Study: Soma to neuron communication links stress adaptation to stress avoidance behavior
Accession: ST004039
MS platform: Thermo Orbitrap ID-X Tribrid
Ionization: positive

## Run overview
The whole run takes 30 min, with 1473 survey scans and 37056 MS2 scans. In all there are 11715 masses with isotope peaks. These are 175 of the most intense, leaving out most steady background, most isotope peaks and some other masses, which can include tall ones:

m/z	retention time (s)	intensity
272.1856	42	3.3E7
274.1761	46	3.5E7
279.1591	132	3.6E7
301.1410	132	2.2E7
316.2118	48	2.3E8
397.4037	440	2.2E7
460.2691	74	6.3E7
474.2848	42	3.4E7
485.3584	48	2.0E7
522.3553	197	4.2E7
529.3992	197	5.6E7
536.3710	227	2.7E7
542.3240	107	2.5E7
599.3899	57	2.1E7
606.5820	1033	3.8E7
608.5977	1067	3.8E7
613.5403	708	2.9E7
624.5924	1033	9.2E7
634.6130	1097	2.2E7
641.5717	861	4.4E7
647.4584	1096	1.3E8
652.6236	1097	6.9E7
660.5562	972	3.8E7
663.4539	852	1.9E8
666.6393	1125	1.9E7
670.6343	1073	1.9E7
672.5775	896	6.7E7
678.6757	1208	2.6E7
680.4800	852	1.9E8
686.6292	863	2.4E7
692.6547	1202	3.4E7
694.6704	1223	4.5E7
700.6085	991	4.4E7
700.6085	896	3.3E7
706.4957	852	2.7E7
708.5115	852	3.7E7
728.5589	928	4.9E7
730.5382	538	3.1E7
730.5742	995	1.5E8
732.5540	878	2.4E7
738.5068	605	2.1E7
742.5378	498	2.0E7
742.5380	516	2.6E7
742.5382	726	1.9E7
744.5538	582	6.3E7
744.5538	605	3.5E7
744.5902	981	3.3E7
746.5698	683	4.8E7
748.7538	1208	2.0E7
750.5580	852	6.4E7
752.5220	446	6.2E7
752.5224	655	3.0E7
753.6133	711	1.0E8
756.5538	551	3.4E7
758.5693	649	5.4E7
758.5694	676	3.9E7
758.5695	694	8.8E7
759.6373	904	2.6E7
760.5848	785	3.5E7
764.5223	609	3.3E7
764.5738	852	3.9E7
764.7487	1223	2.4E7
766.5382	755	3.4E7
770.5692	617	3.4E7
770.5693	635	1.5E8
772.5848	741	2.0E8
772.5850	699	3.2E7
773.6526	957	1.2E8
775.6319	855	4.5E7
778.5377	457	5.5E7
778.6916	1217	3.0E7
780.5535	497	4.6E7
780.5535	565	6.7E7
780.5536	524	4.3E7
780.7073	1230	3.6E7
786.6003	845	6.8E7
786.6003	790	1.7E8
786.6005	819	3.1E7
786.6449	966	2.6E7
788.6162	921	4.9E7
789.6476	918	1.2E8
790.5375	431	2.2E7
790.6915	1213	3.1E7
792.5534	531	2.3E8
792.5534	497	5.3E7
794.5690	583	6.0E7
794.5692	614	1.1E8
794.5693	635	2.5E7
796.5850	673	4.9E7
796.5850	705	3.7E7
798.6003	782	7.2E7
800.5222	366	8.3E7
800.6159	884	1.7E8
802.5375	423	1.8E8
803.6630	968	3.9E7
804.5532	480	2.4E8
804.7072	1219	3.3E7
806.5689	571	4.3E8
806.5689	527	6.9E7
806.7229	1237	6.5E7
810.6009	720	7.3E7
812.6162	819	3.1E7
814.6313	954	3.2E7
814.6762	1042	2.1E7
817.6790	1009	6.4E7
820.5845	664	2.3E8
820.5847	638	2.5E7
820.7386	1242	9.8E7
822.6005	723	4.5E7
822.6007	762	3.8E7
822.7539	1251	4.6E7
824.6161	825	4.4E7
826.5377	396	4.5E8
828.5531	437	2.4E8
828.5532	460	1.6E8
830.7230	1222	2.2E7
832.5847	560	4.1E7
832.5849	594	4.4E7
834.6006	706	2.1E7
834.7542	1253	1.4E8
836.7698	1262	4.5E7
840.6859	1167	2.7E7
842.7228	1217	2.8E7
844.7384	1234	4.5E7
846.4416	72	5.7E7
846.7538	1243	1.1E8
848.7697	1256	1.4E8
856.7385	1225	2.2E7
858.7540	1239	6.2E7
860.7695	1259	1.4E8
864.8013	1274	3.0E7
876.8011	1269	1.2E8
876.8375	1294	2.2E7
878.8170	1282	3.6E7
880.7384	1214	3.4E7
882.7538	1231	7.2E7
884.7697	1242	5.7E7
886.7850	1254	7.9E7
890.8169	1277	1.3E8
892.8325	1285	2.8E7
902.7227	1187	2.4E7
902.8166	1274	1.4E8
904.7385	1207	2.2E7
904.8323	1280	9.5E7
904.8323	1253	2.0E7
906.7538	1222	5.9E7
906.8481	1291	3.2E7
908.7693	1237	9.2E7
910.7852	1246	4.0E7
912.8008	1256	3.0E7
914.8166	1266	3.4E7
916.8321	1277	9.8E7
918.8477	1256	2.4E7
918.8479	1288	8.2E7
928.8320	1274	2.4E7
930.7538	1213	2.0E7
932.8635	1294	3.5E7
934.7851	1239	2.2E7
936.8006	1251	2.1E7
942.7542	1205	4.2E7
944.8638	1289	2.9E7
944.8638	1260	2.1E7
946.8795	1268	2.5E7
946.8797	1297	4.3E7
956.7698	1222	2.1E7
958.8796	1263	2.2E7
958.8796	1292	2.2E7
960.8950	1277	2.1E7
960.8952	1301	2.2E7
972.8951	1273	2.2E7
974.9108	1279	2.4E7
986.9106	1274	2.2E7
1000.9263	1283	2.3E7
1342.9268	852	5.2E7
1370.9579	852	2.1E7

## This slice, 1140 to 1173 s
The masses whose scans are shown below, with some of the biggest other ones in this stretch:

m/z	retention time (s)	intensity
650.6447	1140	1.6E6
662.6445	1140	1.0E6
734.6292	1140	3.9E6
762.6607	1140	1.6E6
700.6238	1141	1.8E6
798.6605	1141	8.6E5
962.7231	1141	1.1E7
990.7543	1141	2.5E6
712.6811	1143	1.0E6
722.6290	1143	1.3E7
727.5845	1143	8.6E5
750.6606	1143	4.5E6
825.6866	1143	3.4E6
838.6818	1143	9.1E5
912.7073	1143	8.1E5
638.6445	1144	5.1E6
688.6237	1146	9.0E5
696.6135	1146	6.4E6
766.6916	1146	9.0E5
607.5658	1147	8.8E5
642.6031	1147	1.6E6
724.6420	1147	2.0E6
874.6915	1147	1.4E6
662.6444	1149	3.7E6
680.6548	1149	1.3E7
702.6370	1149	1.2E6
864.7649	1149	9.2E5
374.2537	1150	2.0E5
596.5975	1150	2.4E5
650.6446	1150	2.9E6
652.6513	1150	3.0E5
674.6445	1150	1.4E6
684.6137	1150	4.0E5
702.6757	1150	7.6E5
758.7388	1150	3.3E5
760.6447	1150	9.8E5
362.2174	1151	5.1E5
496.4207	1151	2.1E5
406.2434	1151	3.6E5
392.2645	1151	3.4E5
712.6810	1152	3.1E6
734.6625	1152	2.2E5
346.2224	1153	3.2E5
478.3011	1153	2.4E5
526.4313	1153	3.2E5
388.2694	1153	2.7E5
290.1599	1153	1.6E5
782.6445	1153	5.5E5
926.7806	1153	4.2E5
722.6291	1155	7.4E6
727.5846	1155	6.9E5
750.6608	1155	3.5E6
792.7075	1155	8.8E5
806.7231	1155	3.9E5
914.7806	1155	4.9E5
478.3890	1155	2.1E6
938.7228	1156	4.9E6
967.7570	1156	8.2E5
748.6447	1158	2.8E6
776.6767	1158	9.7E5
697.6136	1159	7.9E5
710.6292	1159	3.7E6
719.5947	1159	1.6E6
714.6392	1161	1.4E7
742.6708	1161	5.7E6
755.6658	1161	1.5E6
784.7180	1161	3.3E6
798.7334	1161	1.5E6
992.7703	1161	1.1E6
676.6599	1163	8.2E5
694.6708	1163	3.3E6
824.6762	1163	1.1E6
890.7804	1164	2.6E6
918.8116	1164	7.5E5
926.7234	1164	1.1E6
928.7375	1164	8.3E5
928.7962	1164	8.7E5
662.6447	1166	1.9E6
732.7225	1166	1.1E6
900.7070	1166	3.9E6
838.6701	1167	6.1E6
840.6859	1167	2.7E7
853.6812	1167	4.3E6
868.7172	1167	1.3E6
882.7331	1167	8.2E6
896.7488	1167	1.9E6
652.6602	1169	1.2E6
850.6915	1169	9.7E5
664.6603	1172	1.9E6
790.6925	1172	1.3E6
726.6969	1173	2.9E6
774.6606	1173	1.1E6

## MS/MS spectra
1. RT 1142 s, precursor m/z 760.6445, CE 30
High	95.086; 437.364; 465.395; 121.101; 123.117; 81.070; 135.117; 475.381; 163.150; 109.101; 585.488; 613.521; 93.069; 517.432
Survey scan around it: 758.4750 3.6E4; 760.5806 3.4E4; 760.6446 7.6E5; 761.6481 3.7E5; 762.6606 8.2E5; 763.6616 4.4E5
Composition C47H86NO6+; not identified further. Likely class: Glycerolipids.
Peak formulas, by exact mass: 585.488 = C38H65O4+ | 135.117 = C10H15+ | 123.117 = C9H15+ | 121.101 = C9H13+ | 109.101 = C8H13+ | 95.086 = C7H11+ | 93.069 = C7H9+ | 81.070 = C6H9+

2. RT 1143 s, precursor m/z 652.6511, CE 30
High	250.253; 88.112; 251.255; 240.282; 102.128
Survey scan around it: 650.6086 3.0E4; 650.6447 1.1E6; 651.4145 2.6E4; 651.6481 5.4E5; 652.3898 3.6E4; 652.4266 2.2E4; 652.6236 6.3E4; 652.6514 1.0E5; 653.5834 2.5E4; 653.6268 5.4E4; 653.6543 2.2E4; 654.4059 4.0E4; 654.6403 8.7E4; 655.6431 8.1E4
Probably Cer 42:1;O2, C42H83NO3, as [M+H]+. The selected precursor is its M+2 isotope peak. The spectrum may be mixed.

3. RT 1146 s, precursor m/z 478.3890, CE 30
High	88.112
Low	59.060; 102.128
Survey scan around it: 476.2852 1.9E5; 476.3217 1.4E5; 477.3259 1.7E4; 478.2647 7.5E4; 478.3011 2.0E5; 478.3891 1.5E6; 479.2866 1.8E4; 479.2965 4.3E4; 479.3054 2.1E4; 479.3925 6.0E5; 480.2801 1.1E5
Composition C29H52NO4+; not identified further.
Peak formulas, by exact mass: 88.112 = C5H14N+

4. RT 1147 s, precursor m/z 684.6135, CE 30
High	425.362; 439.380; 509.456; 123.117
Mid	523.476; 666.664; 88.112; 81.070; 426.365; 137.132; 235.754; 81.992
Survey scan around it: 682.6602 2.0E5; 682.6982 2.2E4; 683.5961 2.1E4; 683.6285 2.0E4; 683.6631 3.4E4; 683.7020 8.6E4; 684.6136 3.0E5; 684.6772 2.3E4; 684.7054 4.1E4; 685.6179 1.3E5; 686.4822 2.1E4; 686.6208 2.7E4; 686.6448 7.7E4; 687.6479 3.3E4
Composition C41H82NO6+; not identified further. Likely class: Glycerolipids.
Peak formulas, by exact mass: 509.456 = C32H61O4+ | 425.362 = C26H49O4+ | 137.132 = C10H17+ | 123.117 = C9H15+ | 81.070 = C6H9+

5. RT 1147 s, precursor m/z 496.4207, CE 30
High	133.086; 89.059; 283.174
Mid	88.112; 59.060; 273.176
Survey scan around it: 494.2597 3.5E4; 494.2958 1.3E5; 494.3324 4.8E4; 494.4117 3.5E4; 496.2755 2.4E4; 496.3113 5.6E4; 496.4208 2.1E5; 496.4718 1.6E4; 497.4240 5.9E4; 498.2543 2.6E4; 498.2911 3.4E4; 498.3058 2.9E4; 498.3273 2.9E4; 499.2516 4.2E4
Composition C26H58NO7+; not identified further.
Peak formulas, by exact mass: 283.174 = C12H27O7+

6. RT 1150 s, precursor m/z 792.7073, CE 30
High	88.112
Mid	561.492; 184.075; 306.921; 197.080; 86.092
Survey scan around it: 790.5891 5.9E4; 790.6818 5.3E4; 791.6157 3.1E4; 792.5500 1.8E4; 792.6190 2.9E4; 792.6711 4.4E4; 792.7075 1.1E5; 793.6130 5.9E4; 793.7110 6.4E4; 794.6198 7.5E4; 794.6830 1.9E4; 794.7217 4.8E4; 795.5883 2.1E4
Composition C49H94NO6+; not identified further. Likely class: Glycerolipids.
Peak formulas, by exact mass: 197.080 = C10H13O4+ | 184.075 = C12H10NO+

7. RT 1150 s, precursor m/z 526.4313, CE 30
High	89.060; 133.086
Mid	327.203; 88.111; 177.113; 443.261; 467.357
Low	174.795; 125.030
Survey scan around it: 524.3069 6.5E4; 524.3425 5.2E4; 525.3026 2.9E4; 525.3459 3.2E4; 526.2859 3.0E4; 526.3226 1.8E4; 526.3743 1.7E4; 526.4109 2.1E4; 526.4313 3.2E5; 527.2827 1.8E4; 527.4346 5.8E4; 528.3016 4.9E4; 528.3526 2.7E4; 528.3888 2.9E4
Composition C27H60NO8+; not identified further. Likely class: Organooxygen compounds.
Peak formulas, by exact mass: 467.357 = C24H51O8+ (C3H9N lost)

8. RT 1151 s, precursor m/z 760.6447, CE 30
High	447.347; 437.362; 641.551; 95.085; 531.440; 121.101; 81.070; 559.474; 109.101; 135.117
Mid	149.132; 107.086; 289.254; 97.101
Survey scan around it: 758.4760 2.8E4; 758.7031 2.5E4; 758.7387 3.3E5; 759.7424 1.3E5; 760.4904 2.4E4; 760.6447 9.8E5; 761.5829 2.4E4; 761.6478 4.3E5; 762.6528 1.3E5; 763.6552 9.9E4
Composition C47H86NO6+; not identified further. Likely class: Glycerolipids.
Peak formulas, by exact mass: 531.440 = C34H59O4+ | 447.347 = C28H47O4+ | 437.362 = C27H49O4+ | 149.132 = C11H17+ | 135.117 = C10H15+ | 121.101 = C9H13+ | 109.101 = C8H13+ | 107.086 = C8H11+ | 97.101 = C7H13+ | 95.085 = C7H11+ | 81.070 = C6H9+

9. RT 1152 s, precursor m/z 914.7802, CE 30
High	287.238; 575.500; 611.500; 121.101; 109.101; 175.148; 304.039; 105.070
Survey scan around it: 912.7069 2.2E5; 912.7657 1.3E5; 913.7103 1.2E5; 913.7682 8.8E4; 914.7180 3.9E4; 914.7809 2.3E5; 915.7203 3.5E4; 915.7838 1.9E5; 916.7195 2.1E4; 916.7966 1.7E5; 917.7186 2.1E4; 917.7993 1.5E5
Ion formula probably C57H104NO7+. A better scan would help confirm this.

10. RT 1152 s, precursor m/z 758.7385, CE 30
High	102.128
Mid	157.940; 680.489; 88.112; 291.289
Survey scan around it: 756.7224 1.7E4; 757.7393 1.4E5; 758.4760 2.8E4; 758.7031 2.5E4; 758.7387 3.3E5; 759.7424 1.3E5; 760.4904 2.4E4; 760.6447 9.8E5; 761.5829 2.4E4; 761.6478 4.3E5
Small ions: 102.128 C6H16N+, 88.112 C5H14N+. Ranked ion formulas (unconfirmed): C50H96NO3+, score 0.74. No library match.

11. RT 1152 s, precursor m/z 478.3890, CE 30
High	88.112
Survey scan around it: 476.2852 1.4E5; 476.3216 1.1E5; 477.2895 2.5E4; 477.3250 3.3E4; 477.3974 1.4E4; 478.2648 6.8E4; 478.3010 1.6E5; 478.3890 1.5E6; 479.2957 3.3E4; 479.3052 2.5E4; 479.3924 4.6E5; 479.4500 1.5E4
Composition C29H52NO4+; not identified further.
Peak formulas, by exact mass: 88.112 = C5H14N+

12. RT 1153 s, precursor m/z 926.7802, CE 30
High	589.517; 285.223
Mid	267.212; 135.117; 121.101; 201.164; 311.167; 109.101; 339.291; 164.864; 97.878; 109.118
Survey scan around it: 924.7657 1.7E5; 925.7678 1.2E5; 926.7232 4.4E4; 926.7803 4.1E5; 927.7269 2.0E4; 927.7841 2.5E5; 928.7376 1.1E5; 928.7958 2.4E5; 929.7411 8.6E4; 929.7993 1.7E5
Small ions: 121.101 C9H13+, 109.101 C8H13+. Formula: undetermined. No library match.

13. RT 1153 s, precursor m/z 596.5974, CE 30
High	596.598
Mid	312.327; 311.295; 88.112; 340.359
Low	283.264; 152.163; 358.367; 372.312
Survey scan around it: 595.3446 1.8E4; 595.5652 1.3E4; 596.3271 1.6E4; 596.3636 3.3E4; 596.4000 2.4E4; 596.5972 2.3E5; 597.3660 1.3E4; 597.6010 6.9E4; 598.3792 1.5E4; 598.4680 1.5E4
Ion formula probably C38H78NO3+.

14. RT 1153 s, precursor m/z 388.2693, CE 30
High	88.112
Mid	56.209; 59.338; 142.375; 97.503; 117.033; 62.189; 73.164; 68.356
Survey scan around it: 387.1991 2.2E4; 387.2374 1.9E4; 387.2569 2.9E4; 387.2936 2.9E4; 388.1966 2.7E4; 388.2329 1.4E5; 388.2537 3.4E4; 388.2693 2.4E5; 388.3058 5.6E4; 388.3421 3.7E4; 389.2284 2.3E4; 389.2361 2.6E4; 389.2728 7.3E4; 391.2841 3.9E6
Ion formula probably C20H38NO6+. A better scan would help confirm this. The spectrum may be mixed.
Peak formulas, by exact mass: 117.033 = C8H5O+ | 88.112 = C5H14N+
Possible structures for C20H34O6 [M+NH4]+ (probability): TXB2, CCCCCC(O)C=CC1OC(O)CC(O)C1CC=CCCCC(=O)O 10% | other 90%

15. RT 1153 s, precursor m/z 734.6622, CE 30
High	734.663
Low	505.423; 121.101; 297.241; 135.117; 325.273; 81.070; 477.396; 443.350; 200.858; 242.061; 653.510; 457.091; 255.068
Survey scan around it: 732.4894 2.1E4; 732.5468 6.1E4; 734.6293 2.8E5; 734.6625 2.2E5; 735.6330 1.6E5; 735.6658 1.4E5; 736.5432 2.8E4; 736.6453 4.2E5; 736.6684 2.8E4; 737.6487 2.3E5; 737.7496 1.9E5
Probably Cer 44:0;O4, C44H89NO5, as [M+Na]+. This ion alone may not settle the call. The spectrum may be mixed.
Peak formulas, by exact mass: 734.663 = precursor | 505.423 = C30H58NaO4+ | 325.273 = C20H37O3+ | 297.241 = C18H33O3+ | 135.117 = C10H15+ | 121.101 = C9H13+ | 81.070 = C6H9+

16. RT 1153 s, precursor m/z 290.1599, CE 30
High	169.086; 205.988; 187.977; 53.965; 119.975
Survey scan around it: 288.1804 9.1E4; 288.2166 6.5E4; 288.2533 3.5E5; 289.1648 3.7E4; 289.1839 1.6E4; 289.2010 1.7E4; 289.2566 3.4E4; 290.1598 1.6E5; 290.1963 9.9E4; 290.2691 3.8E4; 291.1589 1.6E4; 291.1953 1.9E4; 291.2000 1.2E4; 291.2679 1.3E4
Composition C13H24NO6+; not identified further. A better scan would help confirm this. Much of the strong signal is not assigned to this ion.

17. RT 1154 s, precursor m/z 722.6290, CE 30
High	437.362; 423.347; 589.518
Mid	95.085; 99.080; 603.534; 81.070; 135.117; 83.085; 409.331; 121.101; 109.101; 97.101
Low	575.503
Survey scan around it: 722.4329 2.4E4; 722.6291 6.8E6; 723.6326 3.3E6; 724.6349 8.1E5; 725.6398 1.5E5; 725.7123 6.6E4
Lipid: TG 41:2 (C44H80O6, [M+NH4]+).
Peak formulas, by exact mass: 603.534 = C39H71O4+ | 589.518 = C38H69O4+ | 575.503 = C37H67O4+ | 437.362 = C27H49O4+ | 423.347 = C26H47O4+ | 409.331 = C25H45O4+ | 135.117 = C10H15+ | 121.101 = C9H13+ | 109.101 = C8H13+ | 99.080 = C6H11O+ | 97.101 = C7H13+ | 95.085 = C7H11+ | 83.085 = C6H11+ | 81.070 = C6H9+

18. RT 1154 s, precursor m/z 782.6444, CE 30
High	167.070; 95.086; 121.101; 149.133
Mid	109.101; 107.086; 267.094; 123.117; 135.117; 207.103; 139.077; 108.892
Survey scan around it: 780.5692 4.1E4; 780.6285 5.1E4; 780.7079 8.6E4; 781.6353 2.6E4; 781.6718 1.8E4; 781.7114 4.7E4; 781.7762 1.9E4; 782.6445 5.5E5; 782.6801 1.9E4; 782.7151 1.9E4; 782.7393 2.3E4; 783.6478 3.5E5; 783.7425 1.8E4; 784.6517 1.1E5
Small ions: 167.070 C9H11O3+, 149.133 C11H17+, 123.117 C9H15+, 121.101 C9H13+, 109.101 C8H13+, 107.086 C8H11+, 95.086 C7H11+. Formula: undetermined. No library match.

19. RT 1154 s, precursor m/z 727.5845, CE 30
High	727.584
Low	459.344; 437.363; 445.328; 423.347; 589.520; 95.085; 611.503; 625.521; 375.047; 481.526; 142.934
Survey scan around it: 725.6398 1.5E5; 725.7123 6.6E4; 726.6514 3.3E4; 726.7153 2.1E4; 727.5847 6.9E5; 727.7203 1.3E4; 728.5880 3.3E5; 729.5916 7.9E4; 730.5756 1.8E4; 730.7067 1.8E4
Comes out with scan 17, and the two masses fit one molecule, C44H80O6, as [M+NH4]+ there and [M+Na]+ here. So this ion is probably C44H80NaO6+.

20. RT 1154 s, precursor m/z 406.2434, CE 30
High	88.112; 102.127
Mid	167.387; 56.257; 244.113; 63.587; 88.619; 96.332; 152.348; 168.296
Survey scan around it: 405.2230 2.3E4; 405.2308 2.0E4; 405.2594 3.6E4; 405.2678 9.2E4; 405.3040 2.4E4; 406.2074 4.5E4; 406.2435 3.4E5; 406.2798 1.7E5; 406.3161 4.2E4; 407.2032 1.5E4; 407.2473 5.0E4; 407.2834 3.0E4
Ion formula probably C19H36NO8+. A better scan would help confirm this. Much of the strong signal is not assigned to this ion.

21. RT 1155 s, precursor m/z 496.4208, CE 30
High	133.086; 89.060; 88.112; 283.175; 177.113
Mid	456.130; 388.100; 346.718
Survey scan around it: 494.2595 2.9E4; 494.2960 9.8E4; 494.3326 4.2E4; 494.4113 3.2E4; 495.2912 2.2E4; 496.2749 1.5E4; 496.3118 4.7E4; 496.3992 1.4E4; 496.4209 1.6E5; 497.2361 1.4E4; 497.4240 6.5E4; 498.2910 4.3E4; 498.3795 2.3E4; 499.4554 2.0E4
Composition C26H58NO7+; not identified further.
Peak formulas, by exact mass: 283.175 = C12H27O7+

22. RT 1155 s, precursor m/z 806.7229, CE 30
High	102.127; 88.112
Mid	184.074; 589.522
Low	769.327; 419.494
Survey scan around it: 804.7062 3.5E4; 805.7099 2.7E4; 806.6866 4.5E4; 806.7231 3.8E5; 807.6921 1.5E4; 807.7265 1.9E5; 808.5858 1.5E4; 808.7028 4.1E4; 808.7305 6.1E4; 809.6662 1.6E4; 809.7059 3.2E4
Ion formula probably C50H96NO6+.

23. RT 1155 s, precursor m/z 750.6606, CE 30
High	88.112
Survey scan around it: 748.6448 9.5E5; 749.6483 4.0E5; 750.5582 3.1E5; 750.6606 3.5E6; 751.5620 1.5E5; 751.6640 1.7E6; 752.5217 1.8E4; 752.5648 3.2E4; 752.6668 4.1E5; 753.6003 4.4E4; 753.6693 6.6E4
Ion formula probably C46H88NO6+. Likely class: Glycerolipids.

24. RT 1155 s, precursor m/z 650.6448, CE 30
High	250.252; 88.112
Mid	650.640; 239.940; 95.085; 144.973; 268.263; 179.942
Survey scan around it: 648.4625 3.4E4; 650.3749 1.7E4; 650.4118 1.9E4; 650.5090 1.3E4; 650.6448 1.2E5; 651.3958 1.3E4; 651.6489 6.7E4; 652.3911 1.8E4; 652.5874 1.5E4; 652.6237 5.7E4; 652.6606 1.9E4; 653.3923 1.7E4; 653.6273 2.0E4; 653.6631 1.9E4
Tentatively the lipid Cer 42:1;O2 (C42H83NO3, [M+H]+).
Peak formulas, by exact mass: 650.640 = precursor | 268.263 = C17H34NO+ | 250.252 = C17H32N+ | 95.085 = C7H11+ | 88.112 = C5H14N+

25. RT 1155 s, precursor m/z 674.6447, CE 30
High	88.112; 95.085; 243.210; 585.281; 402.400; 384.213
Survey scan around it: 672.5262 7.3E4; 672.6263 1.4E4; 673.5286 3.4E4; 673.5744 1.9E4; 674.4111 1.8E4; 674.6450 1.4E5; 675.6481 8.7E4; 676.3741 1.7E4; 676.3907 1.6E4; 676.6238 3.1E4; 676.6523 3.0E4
Composition C44H84NO3+; not identified further. A better scan would help confirm this.
Peak formulas, by exact mass: 243.210 = C18H27+ | 95.085 = C7H11+

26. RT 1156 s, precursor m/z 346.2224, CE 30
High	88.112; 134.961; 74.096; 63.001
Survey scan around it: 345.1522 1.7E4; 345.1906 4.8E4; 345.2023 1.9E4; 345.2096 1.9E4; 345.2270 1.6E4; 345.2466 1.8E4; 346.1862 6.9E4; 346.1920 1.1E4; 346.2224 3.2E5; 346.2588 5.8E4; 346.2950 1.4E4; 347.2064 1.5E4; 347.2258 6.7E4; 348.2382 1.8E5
Ion formula probably C17H32NO6+. A better scan would help confirm this.
Peak formulas, by exact mass: 88.112 = C5H14N+ | 74.096 = C4H12N+
Possible structures for C17H28O6 [M+NH4]+ (probability): CCCCCCCCCCC(C(=O)O)C1(C(=O)O)CCC(=O)O1 21% | other 79%

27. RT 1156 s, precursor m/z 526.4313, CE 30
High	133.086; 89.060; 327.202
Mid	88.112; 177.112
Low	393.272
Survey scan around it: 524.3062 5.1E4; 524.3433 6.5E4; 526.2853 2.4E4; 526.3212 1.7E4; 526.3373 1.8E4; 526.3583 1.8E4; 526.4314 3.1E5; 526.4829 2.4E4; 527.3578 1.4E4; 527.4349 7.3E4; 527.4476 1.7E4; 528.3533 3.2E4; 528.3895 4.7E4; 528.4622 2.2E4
C27H60NO8+; most likely C27H56O8 as [M+NH4]+. No structure assigned. Likely class: Organooxygen compounds.
Possible structures for C27H56O8 [M+NH4]+ (probability): CCCCCCCCCCCCCOCCOCCOCCOCCOCCOCCOCCO 19% | CCCCCCCCCCCC(C)OCCOCCOCCOCCOCCOCCOCCO (in silico) 10% | other 71%

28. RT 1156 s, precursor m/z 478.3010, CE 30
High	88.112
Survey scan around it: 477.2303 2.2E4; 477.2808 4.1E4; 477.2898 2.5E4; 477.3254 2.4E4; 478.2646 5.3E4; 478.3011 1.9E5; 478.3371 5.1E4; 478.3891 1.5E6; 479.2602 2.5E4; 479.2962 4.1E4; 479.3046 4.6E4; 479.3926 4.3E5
Small ions: 88.112 C5H14N+. Ranked ion formulas (unconfirmed): C23H44NO9+, score 0.48. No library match. The spectrum may be mixed.

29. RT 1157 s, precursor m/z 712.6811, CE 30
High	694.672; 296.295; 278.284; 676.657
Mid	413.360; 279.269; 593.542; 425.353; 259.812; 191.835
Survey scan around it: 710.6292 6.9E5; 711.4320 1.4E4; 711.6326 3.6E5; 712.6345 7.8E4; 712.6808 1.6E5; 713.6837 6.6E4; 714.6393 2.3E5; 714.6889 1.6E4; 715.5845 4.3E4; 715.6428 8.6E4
Elutes with scan 15, and the two masses fit one molecule, C44H89NO5, as [M+Na]+ there and [M+H]+ here. That would make the ion C44H90NO5+.

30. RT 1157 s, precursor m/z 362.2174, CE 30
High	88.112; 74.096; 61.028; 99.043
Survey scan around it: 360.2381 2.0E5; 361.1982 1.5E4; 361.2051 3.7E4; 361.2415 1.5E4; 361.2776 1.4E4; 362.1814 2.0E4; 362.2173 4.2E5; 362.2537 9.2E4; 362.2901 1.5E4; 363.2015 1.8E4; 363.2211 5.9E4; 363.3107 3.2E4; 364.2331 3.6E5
Ion formula probably C17H32NO7+. A better scan would help confirm this.
Peak formulas, by exact mass: 99.043 = C5H7O2+ | 61.028 = C2H5O2+

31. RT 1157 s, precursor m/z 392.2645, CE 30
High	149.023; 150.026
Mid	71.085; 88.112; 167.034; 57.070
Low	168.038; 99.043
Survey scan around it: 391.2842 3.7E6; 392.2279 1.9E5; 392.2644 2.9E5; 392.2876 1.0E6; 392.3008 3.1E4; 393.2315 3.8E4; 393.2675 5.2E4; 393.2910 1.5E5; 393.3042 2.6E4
Ion formula probably C19H38NO7+. This ion alone may not settle the call. The spectrum may be mixed.
Peak formulas, by exact mass: 167.034 = C8H7O4+ | 149.023 = C8H5O3+ | 88.112 = C5H14N+ | 71.085 = C5H11+ | 57.070 = C4H9+

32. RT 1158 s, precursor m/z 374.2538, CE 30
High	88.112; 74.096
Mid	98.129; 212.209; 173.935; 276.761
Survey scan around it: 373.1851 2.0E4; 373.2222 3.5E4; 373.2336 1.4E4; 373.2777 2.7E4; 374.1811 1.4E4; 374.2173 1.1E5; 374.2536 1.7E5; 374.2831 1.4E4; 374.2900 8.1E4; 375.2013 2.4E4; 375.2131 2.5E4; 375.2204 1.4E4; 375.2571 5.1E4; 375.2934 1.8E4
Ion formula probably C19H36NO6+. A better scan would help confirm this. The spectrum may be mixed.
Peak formulas, by exact mass: 88.112 = C5H14N+ | 74.096 = C4H12N+

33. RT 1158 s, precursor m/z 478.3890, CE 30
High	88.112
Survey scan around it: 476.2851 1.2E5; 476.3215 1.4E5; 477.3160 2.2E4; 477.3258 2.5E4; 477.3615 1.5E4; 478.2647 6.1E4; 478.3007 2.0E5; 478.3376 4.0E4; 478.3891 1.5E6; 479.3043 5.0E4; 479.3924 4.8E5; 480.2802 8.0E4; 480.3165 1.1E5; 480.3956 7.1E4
Composition C29H52NO4+; not identified further.
Peak formulas, by exact mass: 88.112 = C5H14N+

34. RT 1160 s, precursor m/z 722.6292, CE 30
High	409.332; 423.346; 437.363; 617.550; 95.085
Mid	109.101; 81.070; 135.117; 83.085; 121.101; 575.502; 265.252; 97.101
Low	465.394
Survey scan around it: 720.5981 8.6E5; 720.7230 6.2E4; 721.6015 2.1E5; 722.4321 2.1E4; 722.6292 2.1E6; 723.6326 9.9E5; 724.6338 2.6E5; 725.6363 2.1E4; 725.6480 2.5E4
Level 3: TG 41:2 | C44H80O6 | [M+NH4]+.
Peak formulas, by exact mass: 617.550 = C40H73O4+ | 575.502 = C37H67O4+ | 465.394 = C29H53O4+ | 437.363 = C27H49O4+ | 423.346 = C26H47O4+ | 409.332 = C25H45O4+ | 265.252 = C18H33O+ | 135.117 = C10H15+ | 121.101 = C9H13+ | 109.101 = C8H13+ | 97.101 = C7H13+ | 95.085 = C7H11+ | 83.085 = C6H11+ | 81.070 = C6H9+

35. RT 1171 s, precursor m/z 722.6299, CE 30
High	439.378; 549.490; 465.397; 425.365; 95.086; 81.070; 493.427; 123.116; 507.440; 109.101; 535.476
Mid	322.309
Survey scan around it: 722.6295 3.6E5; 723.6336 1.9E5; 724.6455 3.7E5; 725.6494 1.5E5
Composition C44H84NO6+; not identified further. Likely class: Glycerolipids.
Peak formulas, by exact mass: 507.440 = C32H59O4+ | 439.378 = C27H51O4+ | 322.309 = C21H40NO+ | 123.116 = C9H15+ | 109.101 = C8H13+ | 95.086 = C7H11+ | 81.070 = C6H9+

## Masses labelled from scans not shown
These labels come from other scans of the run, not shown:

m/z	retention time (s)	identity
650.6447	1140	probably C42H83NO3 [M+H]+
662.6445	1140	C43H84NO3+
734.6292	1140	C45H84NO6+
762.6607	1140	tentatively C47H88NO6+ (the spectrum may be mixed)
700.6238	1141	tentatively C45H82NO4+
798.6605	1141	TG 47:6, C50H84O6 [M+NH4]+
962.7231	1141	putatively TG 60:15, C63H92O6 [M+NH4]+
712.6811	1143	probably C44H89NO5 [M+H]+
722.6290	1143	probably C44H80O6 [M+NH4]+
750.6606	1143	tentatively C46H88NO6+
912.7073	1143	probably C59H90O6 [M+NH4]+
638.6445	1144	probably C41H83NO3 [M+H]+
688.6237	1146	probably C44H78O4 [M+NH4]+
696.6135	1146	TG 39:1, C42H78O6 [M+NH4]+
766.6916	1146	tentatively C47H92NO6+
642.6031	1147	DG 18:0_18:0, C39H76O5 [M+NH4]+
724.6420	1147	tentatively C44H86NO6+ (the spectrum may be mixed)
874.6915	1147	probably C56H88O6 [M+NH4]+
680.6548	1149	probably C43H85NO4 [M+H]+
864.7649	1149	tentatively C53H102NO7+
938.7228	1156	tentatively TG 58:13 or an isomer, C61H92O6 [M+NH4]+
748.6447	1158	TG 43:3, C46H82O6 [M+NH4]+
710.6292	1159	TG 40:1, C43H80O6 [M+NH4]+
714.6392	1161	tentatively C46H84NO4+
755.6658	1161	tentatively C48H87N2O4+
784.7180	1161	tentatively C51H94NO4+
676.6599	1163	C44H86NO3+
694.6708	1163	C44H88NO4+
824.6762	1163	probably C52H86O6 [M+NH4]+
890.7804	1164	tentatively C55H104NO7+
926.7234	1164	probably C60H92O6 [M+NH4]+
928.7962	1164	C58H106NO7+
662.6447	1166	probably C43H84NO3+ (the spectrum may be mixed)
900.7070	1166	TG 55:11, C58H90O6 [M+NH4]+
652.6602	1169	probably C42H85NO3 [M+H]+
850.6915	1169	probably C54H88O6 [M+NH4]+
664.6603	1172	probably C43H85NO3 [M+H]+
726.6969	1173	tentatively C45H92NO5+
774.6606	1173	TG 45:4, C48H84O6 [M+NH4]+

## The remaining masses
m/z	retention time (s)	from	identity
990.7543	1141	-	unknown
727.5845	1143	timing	probably [M+Na]+ of the molecule that gives 722.6290 (C44H80O6)
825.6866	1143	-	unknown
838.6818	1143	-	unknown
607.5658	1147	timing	probably [M+H-H2O]+ of the molecule that gives 642.6031 (DG 18:0_18:0)
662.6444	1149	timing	probably [M+H-H2O]+ of the molecule that gives 680.6548 (C43H85NO4)
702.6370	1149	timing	probably [M+Na]+ of the molecule that gives 680.6548 (C43H85NO4)
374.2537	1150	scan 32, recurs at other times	tentatively C19H36NO6+ (the spectrum may be mixed) (perhaps background, or a peak's tail)
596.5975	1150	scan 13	tentatively C38H78NO3+
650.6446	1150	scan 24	tentatively Cer 42:1;O2, C42H83NO3 [M+H]+
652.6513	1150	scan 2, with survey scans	probably an isotope peak of 650.6446
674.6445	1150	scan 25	probably C44H84NO3+
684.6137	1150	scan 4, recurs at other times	C41H82NO6+ (perhaps background, or a peak's tail)
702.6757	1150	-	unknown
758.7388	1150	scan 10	unknown
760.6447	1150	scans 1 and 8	C47H86NO6+
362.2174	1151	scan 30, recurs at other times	tentatively C17H32NO7+ (perhaps background, or a peak's tail)
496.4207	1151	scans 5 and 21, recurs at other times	C26H58NO7+ (perhaps background, or a peak's tail)
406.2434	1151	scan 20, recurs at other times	tentatively C19H36NO8+ (the spectrum may be mixed) (perhaps background, or a peak's tail)
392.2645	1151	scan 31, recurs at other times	tentatively C19H38NO7+ (the spectrum may be mixed) (perhaps background, or a peak's tail)
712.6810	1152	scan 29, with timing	probably [M+H]+ of the molecule that gives 734.6625 (likely Cer 44:0;O4)
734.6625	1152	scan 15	likely Cer 44:0;O4, C44H89NO5 [M+Na]+ (the spectrum may be mixed)
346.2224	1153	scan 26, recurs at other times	tentatively C17H32NO6+ (perhaps background, or a peak's tail)
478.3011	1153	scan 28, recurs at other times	unknown (perhaps background, or a peak's tail)
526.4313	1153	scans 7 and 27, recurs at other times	probably C27H56O8 [M+NH4]+ (perhaps background, or a peak's tail)
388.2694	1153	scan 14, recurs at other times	tentatively C20H38NO6+ (the spectrum may be mixed) (perhaps background, or a peak's tail)
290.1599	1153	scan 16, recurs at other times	probably C13H24NO6+ (the spectrum may be mixed) (perhaps background, or a peak's tail)
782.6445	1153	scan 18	unknown
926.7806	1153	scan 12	unknown
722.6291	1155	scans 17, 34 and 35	TG 41:2, C44H80O6 [M+NH4]+
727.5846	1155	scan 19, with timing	probably [M+Na]+ of the molecule that gives 722.6291 (TG 41:2)
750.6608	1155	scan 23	tentatively C46H88NO6+
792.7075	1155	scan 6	C49H94NO6+
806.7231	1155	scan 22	tentatively C50H96NO6+
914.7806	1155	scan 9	tentatively C57H104NO7+
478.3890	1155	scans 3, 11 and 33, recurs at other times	C29H52NO4+ (perhaps background, or a peak's tail)
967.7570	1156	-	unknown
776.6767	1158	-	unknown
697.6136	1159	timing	probably [M+H]+ of the molecule that gives 714.6392 (tentatively C46H80O4)
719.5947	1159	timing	probably [M+Na]+ of the molecule that gives 714.6392 (tentatively C46H80O4)
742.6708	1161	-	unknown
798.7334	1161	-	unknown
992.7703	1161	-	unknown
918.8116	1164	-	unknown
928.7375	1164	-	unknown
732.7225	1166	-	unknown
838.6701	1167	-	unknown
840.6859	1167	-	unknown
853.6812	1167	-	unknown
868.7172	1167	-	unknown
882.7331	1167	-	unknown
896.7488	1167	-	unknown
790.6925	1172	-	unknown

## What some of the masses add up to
- At 1143 s, 2 masses probably come from one molecule, C44H80O6: 722.6290 [M+NH4]+ and 727.5845 [M+Na]+.
- At 1147 s, 2 masses probably come from one molecule, DG 18:0_18:0 (C39H76O5): 642.6031 [M+NH4]+ and 607.5658 [M+H-H2O]+.
- At 1149 s, 3 masses probably come from one molecule, C43H85NO4: 680.6548 [M+H]+, 702.6370 [M+Na]+ and 662.6444 [M+H-H2O]+.
- At 1152 s, 2 masses probably come from one molecule, likely Cer 44:0;O4 (C44H89NO5): 734.6625 [M+Na]+ and 712.6810 [M+H]+.
- At 1155 s, 2 masses probably come from one molecule, TG 41:2 (C44H80O6): 722.6291 [M+NH4]+ and 727.5846 [M+Na]+.
- At 1161 s, 3 masses probably come from one molecule, C46H80O4: 714.6392 [M+NH4]+, 697.6136 [M+H]+ and 719.5947 [M+Na]+.